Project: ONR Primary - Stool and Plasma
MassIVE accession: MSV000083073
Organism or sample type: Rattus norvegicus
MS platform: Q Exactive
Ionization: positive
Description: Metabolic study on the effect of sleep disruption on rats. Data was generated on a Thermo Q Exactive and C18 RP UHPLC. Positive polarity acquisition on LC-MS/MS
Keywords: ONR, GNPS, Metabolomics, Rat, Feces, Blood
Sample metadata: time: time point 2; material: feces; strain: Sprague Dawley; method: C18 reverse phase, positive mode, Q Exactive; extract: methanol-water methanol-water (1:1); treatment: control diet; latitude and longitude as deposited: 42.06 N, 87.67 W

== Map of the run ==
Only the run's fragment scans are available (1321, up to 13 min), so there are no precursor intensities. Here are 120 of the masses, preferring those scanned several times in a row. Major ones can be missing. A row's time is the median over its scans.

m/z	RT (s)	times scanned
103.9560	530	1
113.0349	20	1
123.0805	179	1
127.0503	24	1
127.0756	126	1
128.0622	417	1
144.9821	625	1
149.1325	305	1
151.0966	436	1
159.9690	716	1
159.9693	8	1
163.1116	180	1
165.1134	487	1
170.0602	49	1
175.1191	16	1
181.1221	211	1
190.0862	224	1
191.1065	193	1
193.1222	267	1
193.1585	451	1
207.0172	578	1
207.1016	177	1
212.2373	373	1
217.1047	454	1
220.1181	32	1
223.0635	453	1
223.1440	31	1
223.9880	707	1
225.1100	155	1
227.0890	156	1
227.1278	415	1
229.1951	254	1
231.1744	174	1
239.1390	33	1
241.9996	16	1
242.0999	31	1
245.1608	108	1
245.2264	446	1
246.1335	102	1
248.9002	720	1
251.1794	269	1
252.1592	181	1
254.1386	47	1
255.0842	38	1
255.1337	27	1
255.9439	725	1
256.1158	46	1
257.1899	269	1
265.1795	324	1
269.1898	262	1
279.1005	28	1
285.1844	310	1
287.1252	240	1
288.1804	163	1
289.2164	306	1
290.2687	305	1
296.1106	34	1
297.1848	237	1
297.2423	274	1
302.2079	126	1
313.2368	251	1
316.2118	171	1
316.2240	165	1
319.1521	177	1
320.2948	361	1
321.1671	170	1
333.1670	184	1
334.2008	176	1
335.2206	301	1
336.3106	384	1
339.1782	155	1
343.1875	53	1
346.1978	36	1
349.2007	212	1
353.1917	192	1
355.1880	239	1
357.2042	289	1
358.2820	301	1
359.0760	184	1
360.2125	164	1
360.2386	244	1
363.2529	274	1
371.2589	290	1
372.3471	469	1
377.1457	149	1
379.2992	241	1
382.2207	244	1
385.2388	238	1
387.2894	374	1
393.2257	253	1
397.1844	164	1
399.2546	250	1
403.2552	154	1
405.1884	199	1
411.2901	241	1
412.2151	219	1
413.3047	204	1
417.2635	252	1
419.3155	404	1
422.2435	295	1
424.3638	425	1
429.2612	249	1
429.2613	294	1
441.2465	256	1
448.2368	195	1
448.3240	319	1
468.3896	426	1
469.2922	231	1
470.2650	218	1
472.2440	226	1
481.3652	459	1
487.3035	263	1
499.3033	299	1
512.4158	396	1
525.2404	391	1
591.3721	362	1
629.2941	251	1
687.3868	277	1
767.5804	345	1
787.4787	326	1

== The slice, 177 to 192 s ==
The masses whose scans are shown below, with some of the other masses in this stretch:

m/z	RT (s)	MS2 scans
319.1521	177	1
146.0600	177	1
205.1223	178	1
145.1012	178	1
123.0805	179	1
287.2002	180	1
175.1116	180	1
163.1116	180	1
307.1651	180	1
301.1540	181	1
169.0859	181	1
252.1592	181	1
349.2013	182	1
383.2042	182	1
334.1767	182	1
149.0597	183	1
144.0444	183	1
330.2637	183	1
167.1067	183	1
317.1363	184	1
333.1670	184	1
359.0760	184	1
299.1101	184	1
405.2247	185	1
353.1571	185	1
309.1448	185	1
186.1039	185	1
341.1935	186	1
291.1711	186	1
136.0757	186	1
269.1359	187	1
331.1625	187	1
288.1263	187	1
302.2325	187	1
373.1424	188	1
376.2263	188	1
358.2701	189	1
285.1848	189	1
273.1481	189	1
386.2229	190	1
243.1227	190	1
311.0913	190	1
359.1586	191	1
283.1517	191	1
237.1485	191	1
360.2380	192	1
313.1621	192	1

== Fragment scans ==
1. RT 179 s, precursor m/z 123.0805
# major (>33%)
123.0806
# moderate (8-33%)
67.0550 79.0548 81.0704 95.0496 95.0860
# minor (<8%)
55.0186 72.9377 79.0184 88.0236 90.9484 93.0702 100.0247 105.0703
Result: The ion is C8H11O+.
Peak assignments: 55.0186 = C3H3O+; 67.0550 = C5H7+; 79.0184 = C5H3O+; 79.0548 = C6H7+; 81.0704 = C6H9+; 93.0702 = C7H9+; 95.0496 = C6H7O+; 95.0860 = C7H11+; 105.0703 = C8H9+; 123.0806 = precursor

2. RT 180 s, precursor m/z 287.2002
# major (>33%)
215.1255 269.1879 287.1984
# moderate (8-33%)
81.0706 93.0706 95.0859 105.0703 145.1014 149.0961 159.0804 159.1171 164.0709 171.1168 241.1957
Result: Neutral losses: CH2O2 to 241.1957. Low-mass fragments fit 171.1168 C13H15+, 159.1171 C12H15+, 159.0804 C11H11O+, 149.0961 C10H13O+, 145.1014 C11H13+, 105.0703 C8H9+, 95.0859 C7H11+, 93.0706 C7H9+.

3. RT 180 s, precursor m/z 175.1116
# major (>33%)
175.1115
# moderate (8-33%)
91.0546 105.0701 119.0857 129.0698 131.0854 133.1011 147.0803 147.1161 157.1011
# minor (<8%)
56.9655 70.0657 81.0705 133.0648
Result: Neutral losses: H2O to 157.1011, CO to 147.1161, C2H2O to 133.1011, C2H6O to 129.0698. Low-mass fragments fit 157.1011 C12H13+, 133.1011 C10H13+, 133.0648 C9H9O+, 131.0854 C10H11+, 129.0698 C10H9+, 119.0857 C9H11+, 105.0701 C8H9+, 91.0546 C7H7+, 81.0705 C6H9+. Possible markers: 91.0546 (benzyl or tropylium).

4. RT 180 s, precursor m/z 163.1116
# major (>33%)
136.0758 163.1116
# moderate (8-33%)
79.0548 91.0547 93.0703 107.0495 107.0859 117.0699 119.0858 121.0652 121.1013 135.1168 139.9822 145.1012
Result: The ion is C11H15O+.
Peak assignments: 79.0548 = C6H7+; 91.0547 = C7H7+; 93.0703 = C7H9+; 107.0495 = C7H7O+; 107.0859 = C8H11+; 117.0699 = C9H9+; 119.0858 = C9H11+; 121.0652 = C8H9O+; 121.1013 = C9H13+; 135.1168 = C10H15+; 145.1012 = C11H13+; 163.1116 = precursor

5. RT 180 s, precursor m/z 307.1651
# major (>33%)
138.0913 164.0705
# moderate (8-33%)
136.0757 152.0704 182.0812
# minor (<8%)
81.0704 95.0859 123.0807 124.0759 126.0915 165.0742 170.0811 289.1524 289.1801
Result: The ion is C16H23N2O4+.
Peak assignments: 126.0915 = C7H12NO+; 136.0757 = C8H10NO+; 138.0913 = C8H12NO+; 152.0704 = C8H10NO2+; 164.0705 = C9H10NO2+; 170.0811 = C8H12NO3+; 182.0812 = C9H12NO3+

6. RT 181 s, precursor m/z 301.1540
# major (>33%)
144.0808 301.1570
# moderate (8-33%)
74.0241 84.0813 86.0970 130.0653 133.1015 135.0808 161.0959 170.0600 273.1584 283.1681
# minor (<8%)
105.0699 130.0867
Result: Tentative composition C17H21N2O3+. A better scan would help confirm this.
Peak assignments: 74.0241 = C2H4NO2+; 84.0813 = C5H10N+; 86.0970 = C5H12N+; 105.0699 = C8H9+; 130.0653 = C9H8N+; 130.0867 = C6H12NO2+; 133.1015 = C10H13+; 135.0808 = C9H11O+; 144.0808 = C10H10N+; 161.0959 = C11H13O+; 170.0600 = C11H8NO+; 301.1570 = precursor

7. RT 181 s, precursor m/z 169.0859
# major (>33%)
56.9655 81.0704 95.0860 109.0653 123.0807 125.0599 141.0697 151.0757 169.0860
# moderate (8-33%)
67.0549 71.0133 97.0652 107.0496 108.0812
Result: Ion C9H13O3+, likely [M+H]+ of C9H12O3; structure open.
Peak assignments: 67.0549 = C5H7+; 71.0133 = C3H3O2+; 81.0704 = C6H9+; 95.0860 = C7H11+; 97.0652 = C6H9O+; 107.0496 = C7H7O+; 109.0653 = C7H9O+; 123.0807 = C8H11O+; 125.0599 = C7H9O2+; 151.0757 = C9H11O2+; 169.0860 = precursor

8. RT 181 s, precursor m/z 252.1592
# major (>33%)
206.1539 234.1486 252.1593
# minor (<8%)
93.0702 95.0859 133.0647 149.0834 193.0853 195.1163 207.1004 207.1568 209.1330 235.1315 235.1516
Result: Ion C14H22NO3+, likely [M+H]+ of C14H21NO3; structure open.
Peak assignments: 93.0702 = C7H9+; 95.0859 = C7H11+; 133.0647 = C9H9O+; 206.1539 = C13H20NO+; 234.1486 = C14H20NO2+; 252.1593 = precursor
Chance of each structure for C14H21NO3 [M+H]+: 10% CC(C)CC(NCCc1ccc(O)cc1)C(=O)O; 6% 8-(5-hydroxy-6-methyl-2-pyridinyl)octanoic acid, Cc1nc(CCCCCCCC(=O)O)ccc1O; 5% 2-[(2-hydroxy-2-phenylethyl)amino]-4-methylpentanoic acid, CC(C)CC(NCC(O)c1ccccc1)C(=O)O; 79% not listed

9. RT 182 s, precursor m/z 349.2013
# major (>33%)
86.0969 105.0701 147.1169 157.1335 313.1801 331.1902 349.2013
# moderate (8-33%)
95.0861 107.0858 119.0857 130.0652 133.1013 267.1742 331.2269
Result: Neutral losses: 2 H2O to 313.1801. Low-mass fragments fit 157.1335 C8H17N2O+, 147.1169 C11H15+, 133.1013 C10H13+, 130.0652 C9H8N+, 119.0857 C9H11+, 107.0858 C8H11+, 105.0701 C8H9+, 95.0861 C7H11+, 86.0969 C5H12N+. Possible markers: 130.0652 (indole methylene), 86.0969 (leucine or isoleucine immonium).

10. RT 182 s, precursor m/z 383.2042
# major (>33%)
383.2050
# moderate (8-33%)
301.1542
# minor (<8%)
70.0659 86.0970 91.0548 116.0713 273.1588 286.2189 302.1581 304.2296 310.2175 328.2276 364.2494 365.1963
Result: Low-mass fragments fit 116.0713 C5H10NO2+, 91.0548 C7H7+, 86.0970 C5H12N+.

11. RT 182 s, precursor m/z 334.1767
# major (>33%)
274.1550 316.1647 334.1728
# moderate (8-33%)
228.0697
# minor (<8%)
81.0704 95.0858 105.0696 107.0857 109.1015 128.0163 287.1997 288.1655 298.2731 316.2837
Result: Low-mass fragments fit 109.1015 C8H13+, 107.0857 C8H11+, 105.0696 C8H9+, 95.0858 C7H11+, 81.0704 C6H9+.

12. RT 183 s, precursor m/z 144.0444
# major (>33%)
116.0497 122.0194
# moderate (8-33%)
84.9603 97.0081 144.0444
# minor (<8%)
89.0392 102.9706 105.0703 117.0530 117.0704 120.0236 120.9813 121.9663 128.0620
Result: The ion is C9H6NO+. Much of the strong signal is not assigned to this ion.

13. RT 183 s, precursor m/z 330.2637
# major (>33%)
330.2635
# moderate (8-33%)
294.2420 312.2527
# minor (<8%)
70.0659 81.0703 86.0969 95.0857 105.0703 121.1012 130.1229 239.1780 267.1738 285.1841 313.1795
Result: The ion is C18H36NO4+.

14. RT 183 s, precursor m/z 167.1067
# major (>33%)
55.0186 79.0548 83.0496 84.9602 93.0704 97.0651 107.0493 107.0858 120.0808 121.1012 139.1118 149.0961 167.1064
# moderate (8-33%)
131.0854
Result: Neutral losses: H2O to 149.0961, CO to 139.1118, CH2O2 to 121.1012, C2H4O2 to 107.0858. Low-mass fragments fit 149.0961 C10H13O+, 139.1118 C9H15O+, 121.1012 C9H13+, 120.0808 C8H10N+, 107.0858 C8H11+, 107.0493 C7H7O+, 97.0651 C6H9O+, 93.0704 C7H9+, 83.0496 C5H7O+, 79.0548 C6H7+. Possible markers: 120.0808 (phenylalanine immonium).

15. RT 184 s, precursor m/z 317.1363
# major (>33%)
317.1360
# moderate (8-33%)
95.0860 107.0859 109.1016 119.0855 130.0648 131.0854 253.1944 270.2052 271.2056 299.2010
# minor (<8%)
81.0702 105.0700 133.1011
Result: Low-mass fragments fit 133.1011 C10H13+, 131.0854 C10H11+, 119.0855 C9H11+, 109.1016 C8H13+, 107.0859 C8H11+, 105.0700 C8H9+, 95.0860 C7H11+, 81.0702 C6H9+.

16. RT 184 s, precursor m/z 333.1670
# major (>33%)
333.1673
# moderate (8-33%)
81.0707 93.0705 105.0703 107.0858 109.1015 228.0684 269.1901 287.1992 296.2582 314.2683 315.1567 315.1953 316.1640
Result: Neutral losses: H2O to 315.1567. Low-mass fragments fit 109.1015 C8H13+, 107.0858 C8H11+, 105.0703 C8H9+, 93.0705 C7H9+.

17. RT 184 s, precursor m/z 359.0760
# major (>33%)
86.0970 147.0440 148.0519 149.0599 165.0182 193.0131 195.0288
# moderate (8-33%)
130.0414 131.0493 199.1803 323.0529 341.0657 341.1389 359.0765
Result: Neutral losses: H2O to 341.0657. Low-mass fragments fit 165.0182 C8H5O4+, 86.0970 C5H12N+. Possible markers: 86.0970 (leucine or isoleucine immonium).

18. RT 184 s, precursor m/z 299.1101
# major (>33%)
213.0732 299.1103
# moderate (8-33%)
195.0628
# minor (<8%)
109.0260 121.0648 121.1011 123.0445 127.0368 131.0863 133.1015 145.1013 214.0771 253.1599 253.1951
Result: [M+Na]+ of C12H20O7; best candidate, uncertain: 3R-[3R-(3R-Hydroxybutyryloxy)-butyryloxy)buteric acid, CC(O)CC(=O)OC(C)CC(=O)OC(C)CC(=O)O.
Peak assignments: 109.0260 = C4H6NaO2+; 121.0648 = C8H9O+; 121.1011 = C9H13+; 123.0445 = C7H7O2+; 127.0368 = C4H8NaO3+; 131.0863 = C10H11+; 133.1015 = C10H13+; 145.1013 = C11H13+; 195.0628 = C8H12NaO4+; 213.0732 = C8H14NaO5+; 299.1103 = precursor
Chance of each structure for C12H20O7 [M+Na]+: 53% 3R-[3R-(3R-Hydroxybutyryloxy)-butyryloxy)buteric acid, CC(O)CC(=O)OC(C)CC(=O)OC(C)CC(=O)O; 3% 2-[3-(4-hydroxybutanoyloxy)butanoyloxy]butanoic acid, CCC(OC(=O)CC(C)OC(=O)CCCO)C(=O)O; 44% not listed

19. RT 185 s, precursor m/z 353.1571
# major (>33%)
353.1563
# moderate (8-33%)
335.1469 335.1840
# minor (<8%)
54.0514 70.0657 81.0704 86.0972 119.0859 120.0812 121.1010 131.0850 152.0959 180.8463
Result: Neutral losses: H2O to 335.1469. Low-mass fragments fit 121.1010 C9H13+, 120.0812 C8H10N+, 119.0859 C9H11+, 81.0704 C6H9+, 70.0657 C4H8N+. Possible markers: 120.0812 (phenylalanine immonium), 70.0657 (proline immonium).

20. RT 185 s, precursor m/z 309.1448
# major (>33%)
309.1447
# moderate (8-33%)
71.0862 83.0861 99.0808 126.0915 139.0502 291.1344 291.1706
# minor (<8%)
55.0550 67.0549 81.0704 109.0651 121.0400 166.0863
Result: Ion C15H21N2O5+, likely [M+H]+ of C15H20N2O5; structure open. A better scan would help confirm this.
Peak assignments: 55.0550 = C4H7+; 67.0549 = C5H7+; 71.0862 = C5H11+; 81.0704 = C6H9+; 83.0861 = C6H11+; 99.0808 = C6H11O+; 109.0651 = C7H9O+; 121.0400 = C6H5N2O+; 126.0915 = C7H12NO+; 139.0502 = C6H7N2O2+; 166.0863 = C9H12NO2+; 291.1344 = C15H19N2O4+; 309.1447 = precursor

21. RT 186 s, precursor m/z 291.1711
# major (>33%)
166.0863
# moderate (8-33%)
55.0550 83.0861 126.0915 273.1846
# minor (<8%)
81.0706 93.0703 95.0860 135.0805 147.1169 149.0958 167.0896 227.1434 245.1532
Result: Low-mass fragments fit 135.0805 C9H11O+, 126.0915 C7H12NO+, 95.0860 C7H11+, 93.0703 C7H9+, 83.0861 C6H11+. Ranked ion formulas (unconfirmed): C16H23N2O3+, score 0.11.

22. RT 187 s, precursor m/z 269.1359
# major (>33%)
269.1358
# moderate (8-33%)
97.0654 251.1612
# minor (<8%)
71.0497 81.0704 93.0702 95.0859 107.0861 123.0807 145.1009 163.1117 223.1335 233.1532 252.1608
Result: Low-mass fragments fit 107.0861 C8H11+, 97.0654 C6H9O+, 95.0859 C7H11+, 93.0702 C7H9+, 81.0704 C6H9+, 71.0497 C4H7O+.

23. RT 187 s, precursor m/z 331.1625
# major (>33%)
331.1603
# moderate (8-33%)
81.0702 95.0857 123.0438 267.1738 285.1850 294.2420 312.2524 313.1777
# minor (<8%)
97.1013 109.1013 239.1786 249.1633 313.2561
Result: Low-mass fragments fit 109.1013 C8H13+, 97.1013 C7H13+, 95.0857 C7H11+, 81.0702 C6H9+.

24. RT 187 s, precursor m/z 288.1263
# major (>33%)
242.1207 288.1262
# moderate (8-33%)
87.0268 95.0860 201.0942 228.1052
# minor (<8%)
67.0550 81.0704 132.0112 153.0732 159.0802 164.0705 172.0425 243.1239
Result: The ion is C13H22NO4S+. Class: Carboxylic acids and derivatives.
Peak assignments: 67.0550 = C5H7+; 81.0704 = C6H9+; 87.0268 = C4H7S+; 95.0860 = C7H11+; 132.0112 = C4H6NO2S+; 153.0732 = C9H13S+; 159.0802 = C11H11O+; 164.0705 = C9H10NO2+; 172.0425 = C7H10NO2S+; 201.0942 = C10H17O2S+; 228.1052 = C11H18NO2S+; 242.1207 = C12H20NO2S+; 288.1262 = precursor

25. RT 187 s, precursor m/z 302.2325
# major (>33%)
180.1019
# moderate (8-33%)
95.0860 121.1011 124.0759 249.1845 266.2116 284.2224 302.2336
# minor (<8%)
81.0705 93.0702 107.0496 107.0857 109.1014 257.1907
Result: Ion C16H32NO4+, likely [M+H]+ of C16H31NO4; structure open. Much of the strong signal is not assigned to this ion.

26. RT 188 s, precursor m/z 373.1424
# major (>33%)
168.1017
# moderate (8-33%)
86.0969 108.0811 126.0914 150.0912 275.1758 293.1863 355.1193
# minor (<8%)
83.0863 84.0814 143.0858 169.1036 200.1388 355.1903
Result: Neutral losses: SO3 to 293.1863. Low-mass fragments fit 126.0914 C7H12NO+, 108.0811 C7H10N+, 86.0969 C5H12N+.

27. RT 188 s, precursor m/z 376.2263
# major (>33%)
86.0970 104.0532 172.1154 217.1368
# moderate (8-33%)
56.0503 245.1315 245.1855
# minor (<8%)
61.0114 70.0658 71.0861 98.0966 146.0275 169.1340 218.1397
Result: Ion C17H34N3O4S+, likely [M+H]+ of C17H33N3O4S; structure open. Class: Carboxylic acids and derivatives.
Peak assignments: 56.0503 = C3H6N+; 70.0658 = C4H8N+; 86.0970 = C5H12N+; 104.0532 = C4H10NS+; 172.1154 = C9H18NS+; 217.1368 = C10H21N2OS+; 245.1315 = C11H21N2O2S+

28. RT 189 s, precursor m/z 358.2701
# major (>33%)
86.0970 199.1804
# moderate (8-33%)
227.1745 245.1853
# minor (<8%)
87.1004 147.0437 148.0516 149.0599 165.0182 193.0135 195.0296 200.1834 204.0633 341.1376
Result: Ion C18H36N3O4+, likely [M+H]+ of C18H35N3O4; structure open.
Peak assignments: 86.0970 = C5H12N+; 199.1804 = C11H23N2O+
Chance of each structure for C18H35N3O4 [M+H]+: 15% Leu-leu-leu, CC(C)CC(N)C(=O)NC(CC(C)C)C(=O)NC(CC(C)C)C(=O)O; 4% Ile-Ile-Ile, CCC(C)C(N)C(=O)NC(C(=O)NC(C(=O)O)C(C)CC)C(C)CC; 81% not listed

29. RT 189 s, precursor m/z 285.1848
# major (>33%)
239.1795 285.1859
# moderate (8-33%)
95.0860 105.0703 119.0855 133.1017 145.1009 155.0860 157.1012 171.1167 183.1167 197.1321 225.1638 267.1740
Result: Neutral losses: H2O to 267.1740, CH2O2 to 239.1795, C2H4O2 to 225.1638. Low-mass fragments fit 171.1167 C13H15+, 157.1012 C12H13+, 155.0860 C12H11+, 133.1017 C10H13+, 119.0855 C9H11+, 105.0703 C8H9+, 95.0860 C7H11+.

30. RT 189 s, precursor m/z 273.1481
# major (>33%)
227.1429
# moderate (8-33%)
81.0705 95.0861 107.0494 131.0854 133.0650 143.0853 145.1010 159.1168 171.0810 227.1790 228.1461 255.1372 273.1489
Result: Ion C17H21O3+, likely [M+H]+ of C17H20O3; structure open.
Peak assignments: 81.0705 = C6H9+; 95.0861 = C7H11+; 107.0494 = C7H7O+; 131.0854 = C10H11+; 133.0650 = C9H9O+; 143.0853 = C11H11+; 145.1010 = C11H13+; 159.1168 = C12H15+; 171.0810 = C12H11O+; 227.1429 = C16H19O+; 273.1489 = precursor
Chance of each structure for C17H20O3 [M+H]+: 12% CC1(C(=O)O)CCCC2(C)c3ccccc3C(=O)CC12; 11% CC12CCC3c4ccc(O)cc4CCC3C1COC2=O; 77% not listed

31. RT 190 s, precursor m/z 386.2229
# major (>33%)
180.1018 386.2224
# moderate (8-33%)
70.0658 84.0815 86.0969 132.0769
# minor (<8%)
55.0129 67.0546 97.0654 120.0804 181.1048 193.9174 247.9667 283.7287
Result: Low-mass fragments fit 97.0654 C6H9O+, 86.0969 C5H12N+, 70.0658 C4H8N+, 67.0546 C5H7+. Possible markers: 86.0969 (leucine or isoleucine immonium), 70.0658 (proline immonium).

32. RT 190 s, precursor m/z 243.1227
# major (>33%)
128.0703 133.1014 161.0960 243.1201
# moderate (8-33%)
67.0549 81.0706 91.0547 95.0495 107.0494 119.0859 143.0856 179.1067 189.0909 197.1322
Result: Neutral losses: 3 H2O to 189.0909, CH2O2 + H2O to 179.1067, C6H10O5 to 81.0706. Low-mass fragments fit 133.1014 C10H13+, 119.0859 C9H11+, 107.0494 C7H7O+, 95.0495 C6H7O+, 91.0547 C7H7+. Possible markers: 91.0547 (benzyl or tropylium).

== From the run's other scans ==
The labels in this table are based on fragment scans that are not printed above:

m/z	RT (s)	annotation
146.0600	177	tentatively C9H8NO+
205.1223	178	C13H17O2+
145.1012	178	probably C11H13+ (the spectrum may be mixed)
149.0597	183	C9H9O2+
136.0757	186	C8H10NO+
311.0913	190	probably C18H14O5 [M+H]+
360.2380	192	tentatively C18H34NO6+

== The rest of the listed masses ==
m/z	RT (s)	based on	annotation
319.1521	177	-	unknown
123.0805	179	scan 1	C8H11O+
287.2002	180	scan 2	unknown
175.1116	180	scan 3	unknown
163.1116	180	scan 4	C11H15O+
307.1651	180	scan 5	C16H23N2O4+
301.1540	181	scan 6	tentatively C17H21N2O3+
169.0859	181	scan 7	probably C9H12O3 [M+H]+
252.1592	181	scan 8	probably C14H21NO3 [M+H]+
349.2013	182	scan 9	unknown
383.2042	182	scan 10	unknown
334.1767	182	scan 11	unknown
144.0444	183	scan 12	probably C9H6NO+ (the spectrum may be mixed)
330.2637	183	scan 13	probably C18H36NO4+
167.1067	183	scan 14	unknown
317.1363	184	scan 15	unknown
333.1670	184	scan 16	unknown
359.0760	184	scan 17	unknown
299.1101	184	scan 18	tentatively 3R-[3R-(3R-Hydroxybutyryloxy)-butyryloxy)buteric acid, C12H20O7 [M+Na]+
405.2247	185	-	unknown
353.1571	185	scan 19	unknown
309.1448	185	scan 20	probably C15H20N2O5 [M+H]+
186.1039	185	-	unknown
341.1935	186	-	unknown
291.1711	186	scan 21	unknown
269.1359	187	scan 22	unknown
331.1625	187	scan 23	unknown
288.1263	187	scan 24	C13H22NO4S+
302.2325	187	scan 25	probably C16H31NO4 [M+H]+ (the spectrum may be mixed)
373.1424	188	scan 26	unknown
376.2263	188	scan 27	probably C17H33N3O4S [M+H]+
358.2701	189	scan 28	probably C18H35N3O4 [M+H]+
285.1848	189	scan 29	unknown
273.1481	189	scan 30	probably C17H20O3 [M+H]+
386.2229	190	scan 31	unknown
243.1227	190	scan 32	unknown
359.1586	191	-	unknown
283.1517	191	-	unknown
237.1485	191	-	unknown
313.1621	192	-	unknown